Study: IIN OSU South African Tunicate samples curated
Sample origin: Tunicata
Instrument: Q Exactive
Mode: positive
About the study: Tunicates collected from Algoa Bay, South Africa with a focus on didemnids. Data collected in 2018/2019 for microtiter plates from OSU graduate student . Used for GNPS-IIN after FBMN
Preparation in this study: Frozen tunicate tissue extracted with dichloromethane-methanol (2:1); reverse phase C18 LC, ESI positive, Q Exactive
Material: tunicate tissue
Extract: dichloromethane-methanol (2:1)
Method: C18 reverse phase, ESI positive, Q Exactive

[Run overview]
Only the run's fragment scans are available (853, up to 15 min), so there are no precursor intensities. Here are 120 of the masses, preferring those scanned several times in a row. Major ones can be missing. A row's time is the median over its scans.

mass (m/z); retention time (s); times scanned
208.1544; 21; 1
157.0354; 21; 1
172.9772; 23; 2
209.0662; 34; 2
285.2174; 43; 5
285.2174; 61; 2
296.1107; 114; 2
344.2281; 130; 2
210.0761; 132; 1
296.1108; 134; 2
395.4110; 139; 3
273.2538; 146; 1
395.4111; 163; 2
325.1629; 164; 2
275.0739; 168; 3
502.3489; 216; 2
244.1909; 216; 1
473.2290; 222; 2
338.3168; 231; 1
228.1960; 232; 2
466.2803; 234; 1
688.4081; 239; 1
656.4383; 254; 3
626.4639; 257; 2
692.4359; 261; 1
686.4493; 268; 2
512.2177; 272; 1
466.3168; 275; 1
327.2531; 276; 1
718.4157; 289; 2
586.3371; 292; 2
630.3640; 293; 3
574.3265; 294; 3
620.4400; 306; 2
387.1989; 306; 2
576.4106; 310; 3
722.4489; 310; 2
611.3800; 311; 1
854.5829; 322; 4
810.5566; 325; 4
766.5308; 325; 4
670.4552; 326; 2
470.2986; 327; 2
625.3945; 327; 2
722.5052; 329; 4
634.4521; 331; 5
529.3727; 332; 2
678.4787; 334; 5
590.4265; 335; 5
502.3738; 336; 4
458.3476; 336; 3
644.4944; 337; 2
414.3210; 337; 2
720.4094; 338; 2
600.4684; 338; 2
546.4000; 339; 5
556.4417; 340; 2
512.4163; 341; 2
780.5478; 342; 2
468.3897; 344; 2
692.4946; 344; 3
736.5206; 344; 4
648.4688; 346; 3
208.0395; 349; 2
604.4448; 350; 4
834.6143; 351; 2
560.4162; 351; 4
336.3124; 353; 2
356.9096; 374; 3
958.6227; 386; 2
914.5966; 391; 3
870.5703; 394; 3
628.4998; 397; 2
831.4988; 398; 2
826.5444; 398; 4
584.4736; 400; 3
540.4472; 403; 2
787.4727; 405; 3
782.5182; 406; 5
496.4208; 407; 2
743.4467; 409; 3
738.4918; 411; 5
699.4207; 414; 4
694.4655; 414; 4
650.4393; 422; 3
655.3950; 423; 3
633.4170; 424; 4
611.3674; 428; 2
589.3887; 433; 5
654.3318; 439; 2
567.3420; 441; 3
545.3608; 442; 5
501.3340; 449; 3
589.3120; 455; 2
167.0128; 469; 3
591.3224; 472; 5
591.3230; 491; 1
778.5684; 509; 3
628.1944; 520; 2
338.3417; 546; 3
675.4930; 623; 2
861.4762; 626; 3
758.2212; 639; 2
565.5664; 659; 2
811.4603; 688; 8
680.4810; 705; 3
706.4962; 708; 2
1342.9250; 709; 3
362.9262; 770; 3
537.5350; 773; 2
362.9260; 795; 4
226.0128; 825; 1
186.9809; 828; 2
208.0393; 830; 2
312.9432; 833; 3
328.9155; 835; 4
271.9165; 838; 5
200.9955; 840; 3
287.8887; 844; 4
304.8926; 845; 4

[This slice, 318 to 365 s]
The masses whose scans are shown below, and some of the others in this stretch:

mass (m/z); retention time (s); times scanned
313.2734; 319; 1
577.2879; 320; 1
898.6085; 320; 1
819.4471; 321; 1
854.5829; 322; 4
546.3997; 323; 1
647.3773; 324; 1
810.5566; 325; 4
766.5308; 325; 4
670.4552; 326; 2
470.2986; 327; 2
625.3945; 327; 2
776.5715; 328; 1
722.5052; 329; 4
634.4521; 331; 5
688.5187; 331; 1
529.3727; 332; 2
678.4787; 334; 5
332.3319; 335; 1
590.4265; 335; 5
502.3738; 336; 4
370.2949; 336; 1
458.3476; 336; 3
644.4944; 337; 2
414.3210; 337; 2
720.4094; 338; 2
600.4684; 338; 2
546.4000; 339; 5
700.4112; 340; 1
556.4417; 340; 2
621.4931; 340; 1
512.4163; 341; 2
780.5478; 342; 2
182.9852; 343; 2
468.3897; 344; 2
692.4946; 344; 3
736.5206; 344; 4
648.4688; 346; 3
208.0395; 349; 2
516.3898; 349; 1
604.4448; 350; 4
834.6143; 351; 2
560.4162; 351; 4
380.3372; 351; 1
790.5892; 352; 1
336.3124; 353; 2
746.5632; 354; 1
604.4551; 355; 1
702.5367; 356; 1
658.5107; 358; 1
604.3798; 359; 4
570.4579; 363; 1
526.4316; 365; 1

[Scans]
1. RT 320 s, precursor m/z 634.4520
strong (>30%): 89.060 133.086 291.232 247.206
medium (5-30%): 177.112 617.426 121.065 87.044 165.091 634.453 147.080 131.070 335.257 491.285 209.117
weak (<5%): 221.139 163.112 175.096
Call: Putatively Nonoxynol-9 (C33H60O10, [M+NH4]+): CCCCCCCCCc1ccc(OCCOCCOCCOCCOCCOCCOCCOCCOCCO)cc1 Regioisomers cannot be ruled out by MS2. (Benzenoids / Phenol ethers).
Peak assignments:
- m/z 87.044 C4H7O2+
- m/z 89.060 C4H9O2+ (piece *CCOCCO)
- m/z 121.065 C8H9O+
- m/z 131.070 C6H11O3+
- m/z 133.086 C6H13O3+ (piece *CCOCCOCCO)
- m/z 147.080 C10H11O+
- m/z 163.112 C11H15O+
- m/z 165.091 C10H13O2+
- m/z 175.096 C8H15O4+
- m/z 177.112 C8H17O4+ (piece *CCOCCOCCOCCO)
- m/z 209.117 C12H17O3+
- m/z 221.139 C10H21O5+ (piece *CCOCCOCCOCCOCCO)
- m/z 247.206 C17H27O+ (piece *CCOc1ccc(CCCCCCCCC)cc1)
- m/z 291.232 C19H31O2+ (piece *CCOCCOc1ccc(CCCCCCCCC)cc1)
- m/z 335.257 C21H35O3+ (piece *CCOCCOCCOc1ccc(CCCCCCCCC)cc1)
- m/z 491.285 C24H43O10+ (piece *c1ccc(OCCOCCOCCOCCOCCOCCOCCOCCOCCO)cc1)
- m/z 617.426 C33H61O10+ (NH3 lost)
- m/z 634.453 C33H64NO10+ (precursor)

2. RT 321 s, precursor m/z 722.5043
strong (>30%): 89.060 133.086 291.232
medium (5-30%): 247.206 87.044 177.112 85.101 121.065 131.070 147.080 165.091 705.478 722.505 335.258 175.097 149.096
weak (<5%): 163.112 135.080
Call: [M+NH4]+ of C37H68O12; a weak lead is CCCCCCCCCc1ccc(OCCOCCOCCOCCOCCOCCOCCOCCOCCOCCOCCO)cc1 or something close to it. Estimated probability 0.52. Likely class: Phenol ethers.
Chance of each structure for C37H68O12 [M+NH4]+:
- CCCCCCCCCc1ccc(OCCOCCOCCOCCOCCOCCOCCOCCOCCOCCOCCO)cc1 0.37
- CCCCCCC(C)(C)c1ccc(OCCOCCOCCOCCOCCOCCOCCOCCOCCOCCOCCO)cc1 0.11
- CCC(C)CCC(CC)c1ccc(OCCOCCOCCOCCOCCOCCOCCOCCOCCOCCOCCO)cc1 0.06
- something else 0.46
Peak assignments:
- m/z 85.101 C6H13+
- m/z 87.044 C4H7O2+
- m/z 89.060 C4H9O2+
- m/z 121.065 C8H9O+
- m/z 131.070 C6H11O3+
- m/z 133.086 C6H13O3+
- m/z 135.080 C9H11O+
- m/z 147.080 C10H11O+
- m/z 149.096 C10H13O+
- m/z 163.112 C11H15O+
- m/z 165.091 C10H13O2+
- m/z 175.097 C8H15O4+
- m/z 177.112 C8H17O4+
- m/z 247.206 C17H27O+
- m/z 291.232 C19H31O2+
- m/z 335.258 C21H35O3+
- m/z 705.478 C37H69O12+ (NH3 lost)
- m/z 722.505 C37H72NO12+ (precursor)

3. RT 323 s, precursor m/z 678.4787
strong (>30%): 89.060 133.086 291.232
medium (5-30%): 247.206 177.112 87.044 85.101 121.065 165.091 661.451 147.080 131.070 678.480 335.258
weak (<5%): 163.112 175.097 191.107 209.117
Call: [M+NH4]+ of C35H64O11; a weak lead is CCCCCCCCCc1ccc(OCCOCCOCCOCCOCCOCCOCCOCCOCCOCCO)cc1 or something close to it. Estimated probability 0.52. Likely class: Phenol ethers.
Chance of each structure for C35H64O11 [M+NH4]+:
- CCCCCCCCCc1ccc(OCCOCCOCCOCCOCCOCCOCCOCCOCCOCCO)cc1 0.18
- CCCCCCC(C)(C)c1ccc(OCCOCCOCCOCCOCCOCCOCCOCCOCCOCCO)cc1 0.14
- CC(C)CC(C)CC(C)c1ccc(OCCOCCOCCOCCOCCOCCOCCOCCOCCOCCO)cc1 0.06
- something else 0.62
Peak assignments:
- m/z 85.101 C6H13+
- m/z 87.044 C4H7O2+
- m/z 89.060 C4H9O2+
- m/z 121.065 C8H9O+
- m/z 131.070 C6H11O3+
- m/z 133.086 C6H13O3+
- m/z 147.080 C10H11O+
- m/z 163.112 C11H15O+
- m/z 165.091 C10H13O2+
- m/z 175.097 C8H15O4+
- m/z 177.112 C8H17O4+
- m/z 191.107 C12H15O2+
- m/z 247.206 C17H27O+
- m/z 291.232 C19H31O2+
- m/z 335.258 C21H35O3+
- m/z 661.451 C35H65O11+ (NH3 lost)
- m/z 678.480 C35H68NO11+ (precursor)

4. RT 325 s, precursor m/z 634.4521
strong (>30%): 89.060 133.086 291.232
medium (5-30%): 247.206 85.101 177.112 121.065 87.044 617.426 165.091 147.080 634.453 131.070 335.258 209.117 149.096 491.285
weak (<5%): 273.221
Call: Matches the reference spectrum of Nonoxynol-9. Formula C33H60O10, ion [M+NH4]+, structure CCCCCCCCCc1ccc(OCCOCCOCCOCCOCCOCCOCCOCCOCCO)cc1. Stereochemistry is not determined. (Benzenoids > Phenol ethers).
Peak assignments:
- m/z 85.101 C6H13+ (piece *CCCCCC)
- m/z 87.044 C4H7O2+
- m/z 89.060 C4H9O2+ (piece *CCOCCO)
- m/z 121.065 C8H9O+
- m/z 131.070 C6H11O3+
- m/z 133.086 C6H13O3+ (piece *CCOCCOCCO)
- m/z 147.080 C10H11O+
- m/z 149.096 C10H13O+
- m/z 165.091 C10H13O2+
- m/z 177.112 C8H17O4+ (piece *CCOCCOCCOCCO)
- m/z 209.117 C12H17O3+
- m/z 247.206 C17H27O+ (piece *CCOc1ccc(CCCCCCCCC)cc1)
- m/z 273.221 C19H29O+
- m/z 291.232 C19H31O2+ (piece *CCOCCOc1ccc(CCCCCCCCC)cc1)
- m/z 335.258 C21H35O3+ (piece *CCOCCOCCOc1ccc(CCCCCCCCC)cc1)
- m/z 491.285 C24H43O10+ (piece *c1ccc(OCCOCCOCCOCCOCCOCCOCCOCCOCCO)cc1)
- m/z 617.426 C33H61O10+ (NH3 lost)
- m/z 634.453 C33H64NO10+ (precursor)

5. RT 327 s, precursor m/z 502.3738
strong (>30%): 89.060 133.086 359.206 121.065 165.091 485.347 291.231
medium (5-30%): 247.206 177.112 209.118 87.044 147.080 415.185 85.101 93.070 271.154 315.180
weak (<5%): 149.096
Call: Ion C27H52NO7+, likely [M+NH4]+ of C27H48O7; structure open. Estimated probability 1.00. Likely class: Benzene and substituted derivatives.
Chance of each structure for C27H48O7 [M+NH4]+:
- CCCCCCC(C)(C)c1ccc(OCCOCCOCCOCCOCCOCCO)cc1 0.21
- CCCCCCCCCc1ccc(OCCOCCOCCOCCOCCOCCO)cc1 0.14
- something else 0.65
Peak assignments:
- m/z 85.101 C6H13+
- m/z 87.044 C4H7O2+
- m/z 93.070 C7H9+
- m/z 121.065 C8H9O+
- m/z 147.080 C10H11O+
- m/z 149.096 C10H13O+
- m/z 165.091 C10H13O2+
- m/z 209.118 C12H17O3+
- m/z 247.206 C17H27O+
- m/z 271.154 C14H23O5+
- m/z 315.180 C16H27O6+
- m/z 359.206 C18H31O7+
- m/z 485.347 C27H49O7+ (NH3 lost)

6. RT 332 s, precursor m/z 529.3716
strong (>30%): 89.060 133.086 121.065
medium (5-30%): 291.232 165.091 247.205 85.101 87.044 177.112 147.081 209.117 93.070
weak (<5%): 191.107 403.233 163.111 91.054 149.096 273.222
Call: Ion C29H53O8+, likely [M+H]+ of C29H52O8; structure open. Estimated probability 0.98.
Chance of each structure for C29H52O8 [M+H]+:
- CCCCCCCCCc1ccc(OCCOCCOCCOCCOCCOCCOCCO)cc1 0.22
- CCCCCCC(C)(C)c1ccc(OCCOCCOCCOCCOCCOCCOCCO)cc1 0.15
- something else 0.63
Peak assignments:
- m/z 85.101 C6H13+
- m/z 87.044 C4H7O2+
- m/z 93.070 C7H9+
- m/z 121.065 C8H9O+
- m/z 147.081 C10H11O+
- m/z 165.091 C10H13O2+
- m/z 191.107 C12H15O2+
- m/z 209.117 C12H17O3+
- m/z 247.205 C17H27O+
- m/z 291.232 C19H31O2+
- m/z 403.233 C20H35O8+

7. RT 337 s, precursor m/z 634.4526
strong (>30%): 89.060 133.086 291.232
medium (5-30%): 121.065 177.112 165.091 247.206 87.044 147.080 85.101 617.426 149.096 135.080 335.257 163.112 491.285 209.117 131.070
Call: [M+NH4]+, C33H60O10, CCCCCCCCCc1ccc(OCCOCCOCCOCCOCCOCCOCCOCCOCCO)cc1, Nonoxynol-9 [level 2]. (Phenol ethers).
Peak assignments:
- m/z 85.101 C6H13+ (piece *CCCCCC)
- m/z 87.044 C4H7O2+
- m/z 89.060 C4H9O2+ (piece *CCOCCO)
- m/z 121.065 C8H9O+
- m/z 131.070 C6H11O3+
- m/z 133.086 C6H13O3+ (piece *CCOCCOCCO)
- m/z 135.080 C9H11O+
- m/z 147.080 C10H11O+
- m/z 149.096 C10H13O+
- m/z 163.112 C11H15O+
- m/z 165.091 C10H13O2+
- m/z 177.112 C8H17O4+ (piece *CCOCCOCCOCCO)
- m/z 209.117 C12H17O3+
- m/z 247.206 C17H27O+ (piece *CCOc1ccc(CCCCCCCCC)cc1)
- m/z 291.232 C19H31O2+ (piece *CCOCCOc1ccc(CCCCCCCCC)cc1)
- m/z 335.257 C21H35O3+ (piece *CCOCCOCCOc1ccc(CCCCCCCCC)cc1)
- m/z 491.285 C24H43O10+ (piece *c1ccc(OCCOCCOCCOCCOCCOCCOCCOCCOCCO)cc1)
- m/z 617.426 C33H61O10+ (NH3 lost)

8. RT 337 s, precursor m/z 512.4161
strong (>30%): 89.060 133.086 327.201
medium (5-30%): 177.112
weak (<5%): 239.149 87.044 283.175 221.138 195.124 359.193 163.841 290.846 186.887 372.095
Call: Ion C26H58NO8+, likely [M+NH4]+ of C26H54O8; structure open. Estimated probability 0.96. Likely class: Organooxygen compounds.
Peak assignments:
- m/z 89.060 C4H9O2+
- m/z 133.086 C6H13O3+
- m/z 177.112 C8H17O4+
- m/z 327.201 C14H31O8+

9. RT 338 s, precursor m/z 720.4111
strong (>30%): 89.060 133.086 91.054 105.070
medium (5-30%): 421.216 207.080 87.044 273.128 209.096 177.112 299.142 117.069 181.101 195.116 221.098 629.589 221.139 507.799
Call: By mass alone: 133.086 C6H13O3+, 117.069 C9H9+, 105.070 C8H9+, 91.054 C7H7+, 89.060 C4H9O2+, 87.044 C4H7O2+. Often a marker: 133.086 (polyethylene glycol unit), 91.054 (benzyl or tropylium), 89.060 (polyethylene glycol unit); isomers are possible. No confident formula. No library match.

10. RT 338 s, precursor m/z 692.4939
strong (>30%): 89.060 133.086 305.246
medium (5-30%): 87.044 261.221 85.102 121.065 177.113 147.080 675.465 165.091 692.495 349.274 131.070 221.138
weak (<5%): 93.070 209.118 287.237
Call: Level 3: related to the [M+NH4]+ ion of Nonoxynol-9, CCCCCCCCCc1ccc(OCCOCCOCCOCCOCCOCCOCCOCCOCCO)cc1, with +C3H6O (+58.0419 Da). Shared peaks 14, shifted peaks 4. Likely C36H66O11, observed as [M+NH4]+. The link is tentative.
Peak assignments:
- m/z 85.102 C6H13+
- m/z 87.044 C4H7O2+
- m/z 89.060 C4H9O2+
- m/z 93.070 C7H9+
- m/z 121.065 C8H9O+
- m/z 131.070 C6H11O3+
- m/z 133.086 C6H13O3+
- m/z 147.080 C10H11O+
- m/z 165.091 C10H13O2+
- m/z 177.113 C8H17O4+
- m/z 209.118 C12H17O3+
- m/z 221.138 C10H21O5+
- m/z 305.246 C20H33O2+
- m/z 349.274 C22H37O3+
- m/z 675.465 C36H67O11+ (NH3 lost)
- m/z 692.495 C36H70NO11+ (precursor)

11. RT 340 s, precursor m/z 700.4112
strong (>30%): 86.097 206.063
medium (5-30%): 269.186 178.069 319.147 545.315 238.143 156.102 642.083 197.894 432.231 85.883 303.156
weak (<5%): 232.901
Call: By mass alone: 156.102 C8H14NO2+, 86.097 C5H12N+. Often a marker: 86.097 (leucine or isoleucine immonium); isomers are possible. No confident formula. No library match.

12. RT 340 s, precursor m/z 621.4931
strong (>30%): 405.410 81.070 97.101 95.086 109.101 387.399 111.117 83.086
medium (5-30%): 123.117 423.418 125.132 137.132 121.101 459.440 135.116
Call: Ion formula C34H69O9+; adduct and structure open. Estimated probability 0.99. Likely class: Fatty Acyls.
Peak assignments:
- m/z 81.070 C6H9+
- m/z 83.086 C6H11+
- m/z 95.086 C7H11+
- m/z 97.101 C7H13+
- m/z 109.101 C8H13+
- m/z 111.117 C8H15+
- m/z 121.101 C9H13+
- m/z 123.117 C9H15+
- m/z 125.132 C9H17+
- m/z 135.116 C10H15+
- m/z 137.132 C10H17+
- m/z 459.440 C28H59O4+

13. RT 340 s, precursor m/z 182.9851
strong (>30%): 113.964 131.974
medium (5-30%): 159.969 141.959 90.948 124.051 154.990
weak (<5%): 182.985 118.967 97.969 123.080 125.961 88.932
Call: Likely inorganic or metal-containing ion. Estimated probability 0.80.

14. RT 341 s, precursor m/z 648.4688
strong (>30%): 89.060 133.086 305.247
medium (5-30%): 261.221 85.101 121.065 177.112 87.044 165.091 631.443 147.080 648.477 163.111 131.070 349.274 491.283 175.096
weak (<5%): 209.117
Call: Level 3: related to the [M+NH4]+ ion of Nonoxynol-9, CCCCCCCCCc1ccc(OCCOCCOCCOCCOCCOCCOCCOCCOCCO)cc1, with +CH2 (+14.0157 Da). (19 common, 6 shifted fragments) So [M+NH4]+ of C34H62O10. Most simply one more CH2 (methylated form or homolog), position undetermined.
Peak assignments:
- m/z 85.101 C6H13+
- m/z 87.044 C4H7O2+
- m/z 121.065 C8H9O+
- m/z 131.070 C6H11O3+
- m/z 147.080 C10H11O+
- m/z 163.111 C11H15O+
- m/z 165.091 C10H13O2+
- m/z 175.096 C8H15O4+
- m/z 209.117 C12H17O3+
- m/z 261.221 C18H29O+
- m/z 305.247 C20H33O2+
- m/z 349.274 C22H37O3+
- m/z 631.443 C34H63O10+ (NH3 lost)

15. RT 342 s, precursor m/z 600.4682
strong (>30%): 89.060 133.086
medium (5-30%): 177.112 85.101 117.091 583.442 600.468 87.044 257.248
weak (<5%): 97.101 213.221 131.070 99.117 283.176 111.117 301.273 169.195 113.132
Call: Ion C30H66NO10+, likely [M+NH4]+ of C30H62O10; structure open. Estimated probability 0.97. Likely class: Organooxygen compounds.
Chance of each structure for C30H62O10 [M+NH4]+:
- CCCCCCCCCCOCC(C)OCC(C)OCCOCCOCCOCCOCCOCCOCCO 0.51
- Polidocanol, CCCCCCCCCCCCOCCOCCOCCOCCOCCOCCOCCOCCOCCO 0.03
- something else 0.46
Peak assignments:
- m/z 85.101 C6H13+
- m/z 87.044 C4H7O2+
- m/z 89.060 C4H9O2+
- m/z 97.101 C7H13+
- m/z 117.091 C6H13O2+
- m/z 133.086 C6H13O3+
- m/z 177.112 C8H17O4+
- m/z 257.248 C16H33O2+
- m/z 583.442 C30H63O10+ (NH3 lost)
- m/z 600.468 C30H66NO10+ (precursor)

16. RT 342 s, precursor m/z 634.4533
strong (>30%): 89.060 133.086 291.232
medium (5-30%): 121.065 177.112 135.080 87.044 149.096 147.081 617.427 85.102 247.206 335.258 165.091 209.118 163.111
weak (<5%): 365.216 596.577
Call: C33H60O10, [M+NH4]+: Nonoxynol-9 or an isomer (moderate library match). CCCCCCCCCc1ccc(OCCOCCOCCOCCOCCOCCOCCOCCOCCO)cc1. Compound class: Benzenoids > Phenol ethers.
Peak assignments:
- m/z 85.102 C6H13+
- m/z 87.044 C4H7O2+
- m/z 89.060 C4H9O2+
- m/z 121.065 C8H9O+
- m/z 133.086 C6H13O3+
- m/z 135.080 C9H11O+
- m/z 147.081 C10H11O+
- m/z 149.096 C10H13O+
- m/z 163.111 C11H15O+
- m/z 165.091 C10H13O2+
- m/z 177.112 C8H17O4+
- m/z 209.118 C12H17O3+
- m/z 247.206 C17H27O+
- m/z 291.232 C19H31O2+
- m/z 335.258 C21H35O3+
- m/z 617.427 C33H61O10+ (NH3 lost)

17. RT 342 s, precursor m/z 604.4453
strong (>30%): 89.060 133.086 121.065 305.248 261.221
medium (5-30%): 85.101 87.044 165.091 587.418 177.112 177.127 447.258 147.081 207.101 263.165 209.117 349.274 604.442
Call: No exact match. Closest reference: Nonoxynol-9, CCCCCCCCCc1ccc(OCCOCCOCCOCCOCCOCCOCCOCCOCCO)cc1 ([M+NH4]+ 634.4525), shifted by -30.0106 (-CH2O). (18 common, 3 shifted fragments) So [M+NH4]+ of C32H58O9. The formula is firmer than the structure.
Peak assignments:
- m/z 85.101 C6H13+
- m/z 87.044 C4H7O2+
- m/z 121.065 C8H9O+
- m/z 147.081 C10H11O+
- m/z 165.091 C10H13O2+
- m/z 209.117 C12H17O3+
- m/z 261.221 C18H29O+
- m/z 305.248 C20H33O2+
- m/z 604.442 C32H62NO9+ (precursor)

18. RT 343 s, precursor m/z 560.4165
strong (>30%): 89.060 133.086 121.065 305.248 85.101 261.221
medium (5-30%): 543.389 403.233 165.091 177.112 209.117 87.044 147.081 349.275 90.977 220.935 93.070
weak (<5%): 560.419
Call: Ion C30H58NO8+, likely [M+NH4]+ of C30H54O8; structure open. Estimated probability 0.99.
Peak assignments:
- m/z 85.101 C6H13+
- m/z 87.044 C4H7O2+
- m/z 93.070 C7H9+
- m/z 121.065 C8H9O+
- m/z 147.081 C10H11O+
- m/z 165.091 C10H13O2+
- m/z 209.117 C12H17O3+
- m/z 261.221 C18H29O+
- m/z 305.248 C20H33O2+
- m/z 403.233 C20H35O8+
- m/z 543.389 C30H55O8+ (NH3 lost)
- m/z 560.419 C30H58NO8+ (precursor)

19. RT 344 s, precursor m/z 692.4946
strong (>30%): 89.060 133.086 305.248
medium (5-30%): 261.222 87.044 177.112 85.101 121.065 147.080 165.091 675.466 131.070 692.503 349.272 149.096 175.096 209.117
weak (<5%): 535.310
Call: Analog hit: Nonoxynol-9 | CCCCCCCCCc1ccc(OCCOCCOCCOCCOCCOCCOCCOCCOCCO)cc1 | [M+NH4]+ | delta +58.0419 | +C3H6O. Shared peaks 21, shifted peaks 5. So [M+NH4]+ of C36H66O11. The scaffold is a hypothesis.
Peak assignments:
- m/z 85.101 C6H13+
- m/z 87.044 C4H7O2+
- m/z 89.060 C4H9O2+
- m/z 121.065 C8H9O+
- m/z 131.070 C6H11O3+
- m/z 133.086 C6H13O3+
- m/z 147.080 C10H11O+
- m/z 149.096 C10H13O+
- m/z 165.091 C10H13O2+
- m/z 175.096 C8H15O4+
- m/z 177.112 C8H17O4+
- m/z 209.117 C12H17O3+
- m/z 305.248 C20H33O2+
- m/z 675.466 C36H67O11+ (NH3 lost)

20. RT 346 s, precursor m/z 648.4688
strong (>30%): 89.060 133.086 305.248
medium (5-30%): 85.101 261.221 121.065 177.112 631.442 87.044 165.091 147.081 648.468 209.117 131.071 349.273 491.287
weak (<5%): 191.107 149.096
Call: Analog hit: Nonoxynol-9 | CCCCCCCCCc1ccc(OCCOCCOCCOCCOCCOCCOCCOCCOCCO)cc1 | [M+NH4]+ | delta +14.0157 | +CH2. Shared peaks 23, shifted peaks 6. Formula C34H62O10, [M+NH4]+. Probably one more CH2 (methylated form or homolog); the site is not known.
Peak assignments:
- m/z 85.101 C6H13+
- m/z 87.044 C4H7O2+
- m/z 121.065 C8H9O+
- m/z 131.071 C6H11O3+
- m/z 147.081 C10H11O+
- m/z 149.096 C10H13O+
- m/z 165.091 C10H13O2+
- m/z 191.107 C12H15O2+
- m/z 209.117 C12H17O3+
- m/z 261.221 C18H29O+
- m/z 305.248 C20H33O2+
- m/z 349.273 C22H37O3+
- m/z 491.287 C24H43O10+
- m/z 631.442 C34H63O10+ (NH3 lost)
- m/z 648.468 C34H66NO10+ (precursor)

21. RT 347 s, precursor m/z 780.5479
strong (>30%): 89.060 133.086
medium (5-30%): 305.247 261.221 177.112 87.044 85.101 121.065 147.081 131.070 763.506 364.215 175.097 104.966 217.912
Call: Ion C40H78NO13+, likely [M+NH4]+ of C40H74O13; structure open. Estimated probability 0.90.
Chance of each structure for C40H74O13 [M+NH4]+:
- CCCCCCCCCCc1ccc(OCCOCCOCCOCCOCCOCCOCCOCCOCCOCCOCCOCCO)cc1 (in silico) 0.13
- something else 0.87
Peak assignments:
- m/z 85.101 C6H13+
- m/z 87.044 C4H7O2+
- m/z 89.060 C4H9O2+
- m/z 121.065 C8H9O+
- m/z 131.070 C6H11O3+
- m/z 133.086 C6H13O3+
- m/z 147.081 C10H11O+
- m/z 175.097 C8H15O4+
- m/z 177.112 C8H17O4+
- m/z 261.221 C18H29O+
- m/z 305.247 C20H33O2+

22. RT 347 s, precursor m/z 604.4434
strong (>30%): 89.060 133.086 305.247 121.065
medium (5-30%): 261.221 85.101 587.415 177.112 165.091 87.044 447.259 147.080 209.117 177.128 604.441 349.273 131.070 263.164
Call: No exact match. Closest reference: Nonoxynol-9, CCCCCCCCCc1ccc(OCCOCCOCCOCCOCCOCCOCCOCCOCCO)cc1 ([M+NH4]+ 634.4525), shifted by -30.0106 (-CH2O). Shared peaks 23, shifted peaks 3. So [M+NH4]+ of C32H58O9. The formula is firmer than the structure.
Peak assignments:
- m/z 85.101 C6H13+
- m/z 87.044 C4H7O2+
- m/z 121.065 C8H9O+
- m/z 131.070 C6H11O3+
- m/z 147.080 C10H11O+
- m/z 165.091 C10H13O2+
- m/z 209.117 C12H17O3+
- m/z 261.221 C18H29O+
- m/z 305.247 C20H33O2+
- m/z 587.415 C32H59O9+ (NH3 lost)
- m/z 604.441 C32H62NO9+ (precursor)

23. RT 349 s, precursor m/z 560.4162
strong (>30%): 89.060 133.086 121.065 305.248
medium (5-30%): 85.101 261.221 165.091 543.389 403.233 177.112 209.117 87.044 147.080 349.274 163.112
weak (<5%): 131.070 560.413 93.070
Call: Ion C30H58NO8+, likely [M+NH4]+ of C30H54O8; structure open. Estimated probability 0.99.
Peak assignments:
- m/z 85.101 C6H13+
- m/z 87.044 C4H7O2+
- m/z 121.065 C8H9O+
- m/z 131.070 C6H11O3+
- m/z 147.080 C10H11O+
- m/z 163.112 C11H15O+
- m/z 165.091 C10H13O2+
- m/z 209.117 C12H17O3+
- m/z 261.221 C18H29O+
- m/z 305.248 C20H33O2+
- m/z 403.233 C20H35O8+
- m/z 543.389 C30H55O8+ (NH3 lost)
- m/z 560.413 C30H58NO8+ (precursor)

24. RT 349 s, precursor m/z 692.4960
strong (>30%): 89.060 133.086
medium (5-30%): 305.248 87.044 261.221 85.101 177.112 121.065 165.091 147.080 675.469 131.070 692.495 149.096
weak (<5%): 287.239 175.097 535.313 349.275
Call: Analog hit: Nonoxynol-9 | CCCCCCCCCc1ccc(OCCOCCOCCOCCOCCOCCOCCOCCOCCO)cc1 | [M+NH4]+ | delta +58.0419 | +C3H6O. (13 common, 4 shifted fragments) That gives C36H66O11 ([M+NH4]+). The scaffold is a hypothesis.
Peak assignments:
- m/z 85.101 C6H13+
- m/z 87.044 C4H7O2+
- m/z 89.060 C4H9O2+
- m/z 121.065 C8H9O+
- m/z 131.070 C6H11O3+
- m/z 133.086 C6H13O3+
- m/z 147.080 C10H11O+
- m/z 149.096 C10H13O+
- m/z 165.091 C10H13O2+
- m/z 175.097 C8H15O4+
- m/z 177.112 C8H17O4+
- m/z 305.248 C20H33O2+
- m/z 349.275 C22H37O3+
- m/z 675.469 C36H67O11+ (NH3 lost)
- m/z 692.495 C36H70NO11+ (precursor)

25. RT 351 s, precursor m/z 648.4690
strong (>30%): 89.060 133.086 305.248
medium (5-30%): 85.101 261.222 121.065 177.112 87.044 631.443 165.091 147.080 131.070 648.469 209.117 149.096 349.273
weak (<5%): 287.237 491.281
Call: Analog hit: Nonoxynol-9 | CCCCCCCCCc1ccc(OCCOCCOCCOCCOCCOCCOCCOCCOCCO)cc1 | [M+NH4]+ | delta +14.0157 | +CH2. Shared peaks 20, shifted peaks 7. That gives C34H62O10 ([M+NH4]+). Likely change: one more CH2 (methylated form or homolog).
Peak assignments:
- m/z 85.101 C6H13+
- m/z 87.044 C4H7O2+
- m/z 121.065 C8H9O+
- m/z 131.070 C6H11O3+
- m/z 147.080 C10H11O+
- m/z 149.096 C10H13O+
- m/z 165.091 C10H13O2+
- m/z 209.117 C12H17O3+
- m/z 261.222 C18H29O+
- m/z 287.237 C20H31O+
- m/z 305.248 C20H33O2+
- m/z 349.273 C22H37O3+
- m/z 631.443 C34H63O10+ (NH3 lost)
- m/z 648.469 C34H66NO10+ (precursor)

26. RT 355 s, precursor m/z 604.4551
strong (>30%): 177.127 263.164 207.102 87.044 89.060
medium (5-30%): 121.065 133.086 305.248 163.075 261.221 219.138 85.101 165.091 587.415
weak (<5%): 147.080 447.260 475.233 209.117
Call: Ion C36H62NO6+, likely [M+NH4]+ of C36H58O6; structure open. Estimated probability 0.96.
Peak assignments:
- m/z 85.101 C6H13+
- m/z 87.044 C4H7O2+
- m/z 121.065 C8H9O+
- m/z 147.080 C10H11O+
- m/z 163.075 C10H11O2+
- m/z 165.091 C10H13O2+
- m/z 177.127 C12H17O+
- m/z 207.102 C12H15O3+
- m/z 219.138 C14H19O2+
- m/z 261.221 C18H29O+
- m/z 263.164 C16H23O3+
- m/z 305.248 C20H33O2+

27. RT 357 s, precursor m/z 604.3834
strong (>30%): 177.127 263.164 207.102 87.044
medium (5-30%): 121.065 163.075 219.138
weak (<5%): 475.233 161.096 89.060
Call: Likely Cc1cc(CCC(=O)OCCOCCOCCOC(=O)CCc2cc(C)c(O)c(C(C)(C)C)c2)cc(C(C)(C)C)c1O (C34H50O8, [M+NH4]+). Estimated probability 0.85. Likely class: Benzene and substituted derivatives.
Chance of each structure for C34H50O8 [M+NH4]+:
- Cc1cc(CCC(=O)OCCOCCOCCOC(=O)CCc2cc(C)c(O)c(C(C)(C)C)c2)cc(C(C)(C)C)c1O 0.85
- something else 0.15
Peak assignments:
- m/z 87.044 C4H7O2+
- m/z 121.065 C8H9O+
- m/z 163.075 C10H11O2+
- m/z 177.127 C12H17O+ (piece *Cc1cc(C)c(O)c(C(C)(C)C)c1)
- m/z 207.102 C12H15O3+
- m/z 219.138 C14H19O2+ (piece *C(=O)CCc1cc(C)c(O)c(C(C)(C)C)c1)
- m/z 263.164 C16H23O3+ (piece *CCOC(=O)CCc1cc(C)c(O)c(C(C)(C)C)c1)

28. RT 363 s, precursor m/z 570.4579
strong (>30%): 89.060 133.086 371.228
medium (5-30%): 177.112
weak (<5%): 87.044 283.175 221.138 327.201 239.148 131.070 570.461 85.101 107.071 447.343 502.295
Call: Ion C29H64NO9+, likely [M+NH4]+ of C29H60O9; structure open. Estimated probability 0.96. Likely class: Organooxygen compounds.
Chance of each structure for C29H60O9 [M+NH4]+:
- CCCCCCCCCCCC(C)OCCOCCOCCOCCOCCOCCOCCOCCO 0.26
- CCCCCCCCCCCCCOCCOCCOCCOCCOCCOCCOCCOCCO 0.14
- CCCCCCCCCCC(CC)OCCOCCOCCOCCOCCOCCOCCOCCO (in silico) 0.04
- CCCCCCC(CCCCCC)OCCOCCOCCOCCOCCOCCOCCOCCO (in silico) 0.03
- something else 0.53
Peak assignments:
- m/z 87.044 C4H7O2+
- m/z 89.060 C4H9O2+
- m/z 133.086 C6H13O3+
- m/z 177.112 C8H17O4+
- m/z 283.175 C12H27O7+
- m/z 371.228 C16H35O9+
- m/z 570.461 C29H64NO9+ (precursor)

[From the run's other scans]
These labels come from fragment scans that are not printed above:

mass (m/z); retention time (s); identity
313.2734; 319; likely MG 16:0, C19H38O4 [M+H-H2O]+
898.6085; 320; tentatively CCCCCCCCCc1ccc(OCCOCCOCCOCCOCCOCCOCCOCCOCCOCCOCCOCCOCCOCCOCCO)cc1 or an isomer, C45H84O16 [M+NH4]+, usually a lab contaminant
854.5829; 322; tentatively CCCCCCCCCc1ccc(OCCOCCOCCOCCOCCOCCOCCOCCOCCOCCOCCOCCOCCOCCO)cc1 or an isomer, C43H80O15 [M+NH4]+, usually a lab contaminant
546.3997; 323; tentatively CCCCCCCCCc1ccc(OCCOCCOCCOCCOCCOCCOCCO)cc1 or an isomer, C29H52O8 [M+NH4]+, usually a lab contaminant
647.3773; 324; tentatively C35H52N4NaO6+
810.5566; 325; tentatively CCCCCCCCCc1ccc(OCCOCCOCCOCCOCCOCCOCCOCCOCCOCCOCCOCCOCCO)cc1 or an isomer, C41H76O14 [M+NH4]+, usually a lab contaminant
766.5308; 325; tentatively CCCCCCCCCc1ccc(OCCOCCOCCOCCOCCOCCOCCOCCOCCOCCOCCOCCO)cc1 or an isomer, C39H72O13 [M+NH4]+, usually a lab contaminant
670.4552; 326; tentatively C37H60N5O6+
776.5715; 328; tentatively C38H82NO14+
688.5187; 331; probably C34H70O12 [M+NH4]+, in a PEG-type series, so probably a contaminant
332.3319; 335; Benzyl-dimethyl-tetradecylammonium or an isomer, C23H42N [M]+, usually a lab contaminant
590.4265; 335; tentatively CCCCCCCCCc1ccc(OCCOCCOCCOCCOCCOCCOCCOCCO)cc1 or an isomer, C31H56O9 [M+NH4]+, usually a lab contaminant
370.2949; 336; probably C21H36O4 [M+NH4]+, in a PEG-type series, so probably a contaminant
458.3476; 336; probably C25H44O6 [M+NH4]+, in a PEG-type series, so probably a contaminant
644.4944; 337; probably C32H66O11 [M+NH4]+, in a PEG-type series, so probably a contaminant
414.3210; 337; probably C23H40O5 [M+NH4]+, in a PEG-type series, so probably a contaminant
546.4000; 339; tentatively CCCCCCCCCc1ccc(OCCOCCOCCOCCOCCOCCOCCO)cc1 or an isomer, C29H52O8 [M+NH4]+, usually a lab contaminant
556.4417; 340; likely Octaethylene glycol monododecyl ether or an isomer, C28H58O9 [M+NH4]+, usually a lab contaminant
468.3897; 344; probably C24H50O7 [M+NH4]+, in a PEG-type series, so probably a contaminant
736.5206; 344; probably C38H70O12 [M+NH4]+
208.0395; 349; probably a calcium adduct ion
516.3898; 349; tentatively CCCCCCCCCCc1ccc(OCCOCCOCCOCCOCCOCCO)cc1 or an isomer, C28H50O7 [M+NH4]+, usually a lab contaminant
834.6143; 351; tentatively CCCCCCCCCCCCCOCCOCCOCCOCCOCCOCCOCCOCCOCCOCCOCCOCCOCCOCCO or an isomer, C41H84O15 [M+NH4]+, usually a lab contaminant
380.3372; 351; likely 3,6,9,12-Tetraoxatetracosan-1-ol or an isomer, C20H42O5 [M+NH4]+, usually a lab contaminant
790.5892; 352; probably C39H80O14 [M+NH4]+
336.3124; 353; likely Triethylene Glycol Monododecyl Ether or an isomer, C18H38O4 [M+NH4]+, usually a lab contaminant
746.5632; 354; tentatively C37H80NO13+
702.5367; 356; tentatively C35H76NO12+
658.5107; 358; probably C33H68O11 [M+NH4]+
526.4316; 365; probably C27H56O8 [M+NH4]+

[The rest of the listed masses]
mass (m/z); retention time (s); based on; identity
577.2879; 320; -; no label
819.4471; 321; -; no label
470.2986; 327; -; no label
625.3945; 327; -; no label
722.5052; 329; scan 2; tentatively CCCCCCCCCc1ccc(OCCOCCOCCOCCOCCOCCOCCOCCOCCOCCOCCO)cc1 or an isomer, C37H68O12 [M+NH4]+, usually a lab contaminant
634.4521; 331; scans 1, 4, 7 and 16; putatively Nonoxynol-9, C33H60O10 [M+NH4]+, usually a lab contaminant
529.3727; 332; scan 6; probably C29H52O8 [M+H]+
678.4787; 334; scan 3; tentatively CCCCCCCCCc1ccc(OCCOCCOCCOCCOCCOCCOCCOCCOCCOCCO)cc1 or an isomer, C35H64O11 [M+NH4]+, usually a lab contaminant
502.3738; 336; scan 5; probably C27H48O7 [M+NH4]+, in a PEG-type series, so probably a contaminant
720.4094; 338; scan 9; no label
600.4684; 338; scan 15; probably C30H62O10 [M+NH4]+, in a PEG-type series, so probably a contaminant
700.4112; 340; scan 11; no label
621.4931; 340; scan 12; C34H69O9+
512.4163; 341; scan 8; probably C26H54O8 [M+NH4]+, in a PEG-type series, so probably a contaminant
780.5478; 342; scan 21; probably C40H74O13 [M+NH4]+
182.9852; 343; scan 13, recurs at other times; probably an inorganic or metal-containing ion (perhaps background, or a peak's tail)
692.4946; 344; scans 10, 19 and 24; probably C36H66O11 [M+NH4]+
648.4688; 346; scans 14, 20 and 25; probably C34H62O10 [M+NH4]+
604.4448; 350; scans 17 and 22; probably C32H58O9 [M+NH4]+
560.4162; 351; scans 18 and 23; probably C30H54O8 [M+NH4]+
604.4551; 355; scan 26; probably C36H58O6 [M+NH4]+
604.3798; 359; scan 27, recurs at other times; likely Cc1cc(CCC(=O)OCCOCCOCCOC(=O)CCc2cc(C)c(O)c(C(C)(C)C)c2)cc(C(C)(C)C)c1O, C34H50O8 [M+NH4]+, usually a lab contaminant (perhaps background, or a peak's tail)
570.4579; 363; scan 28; probably C29H60O9 [M+NH4]+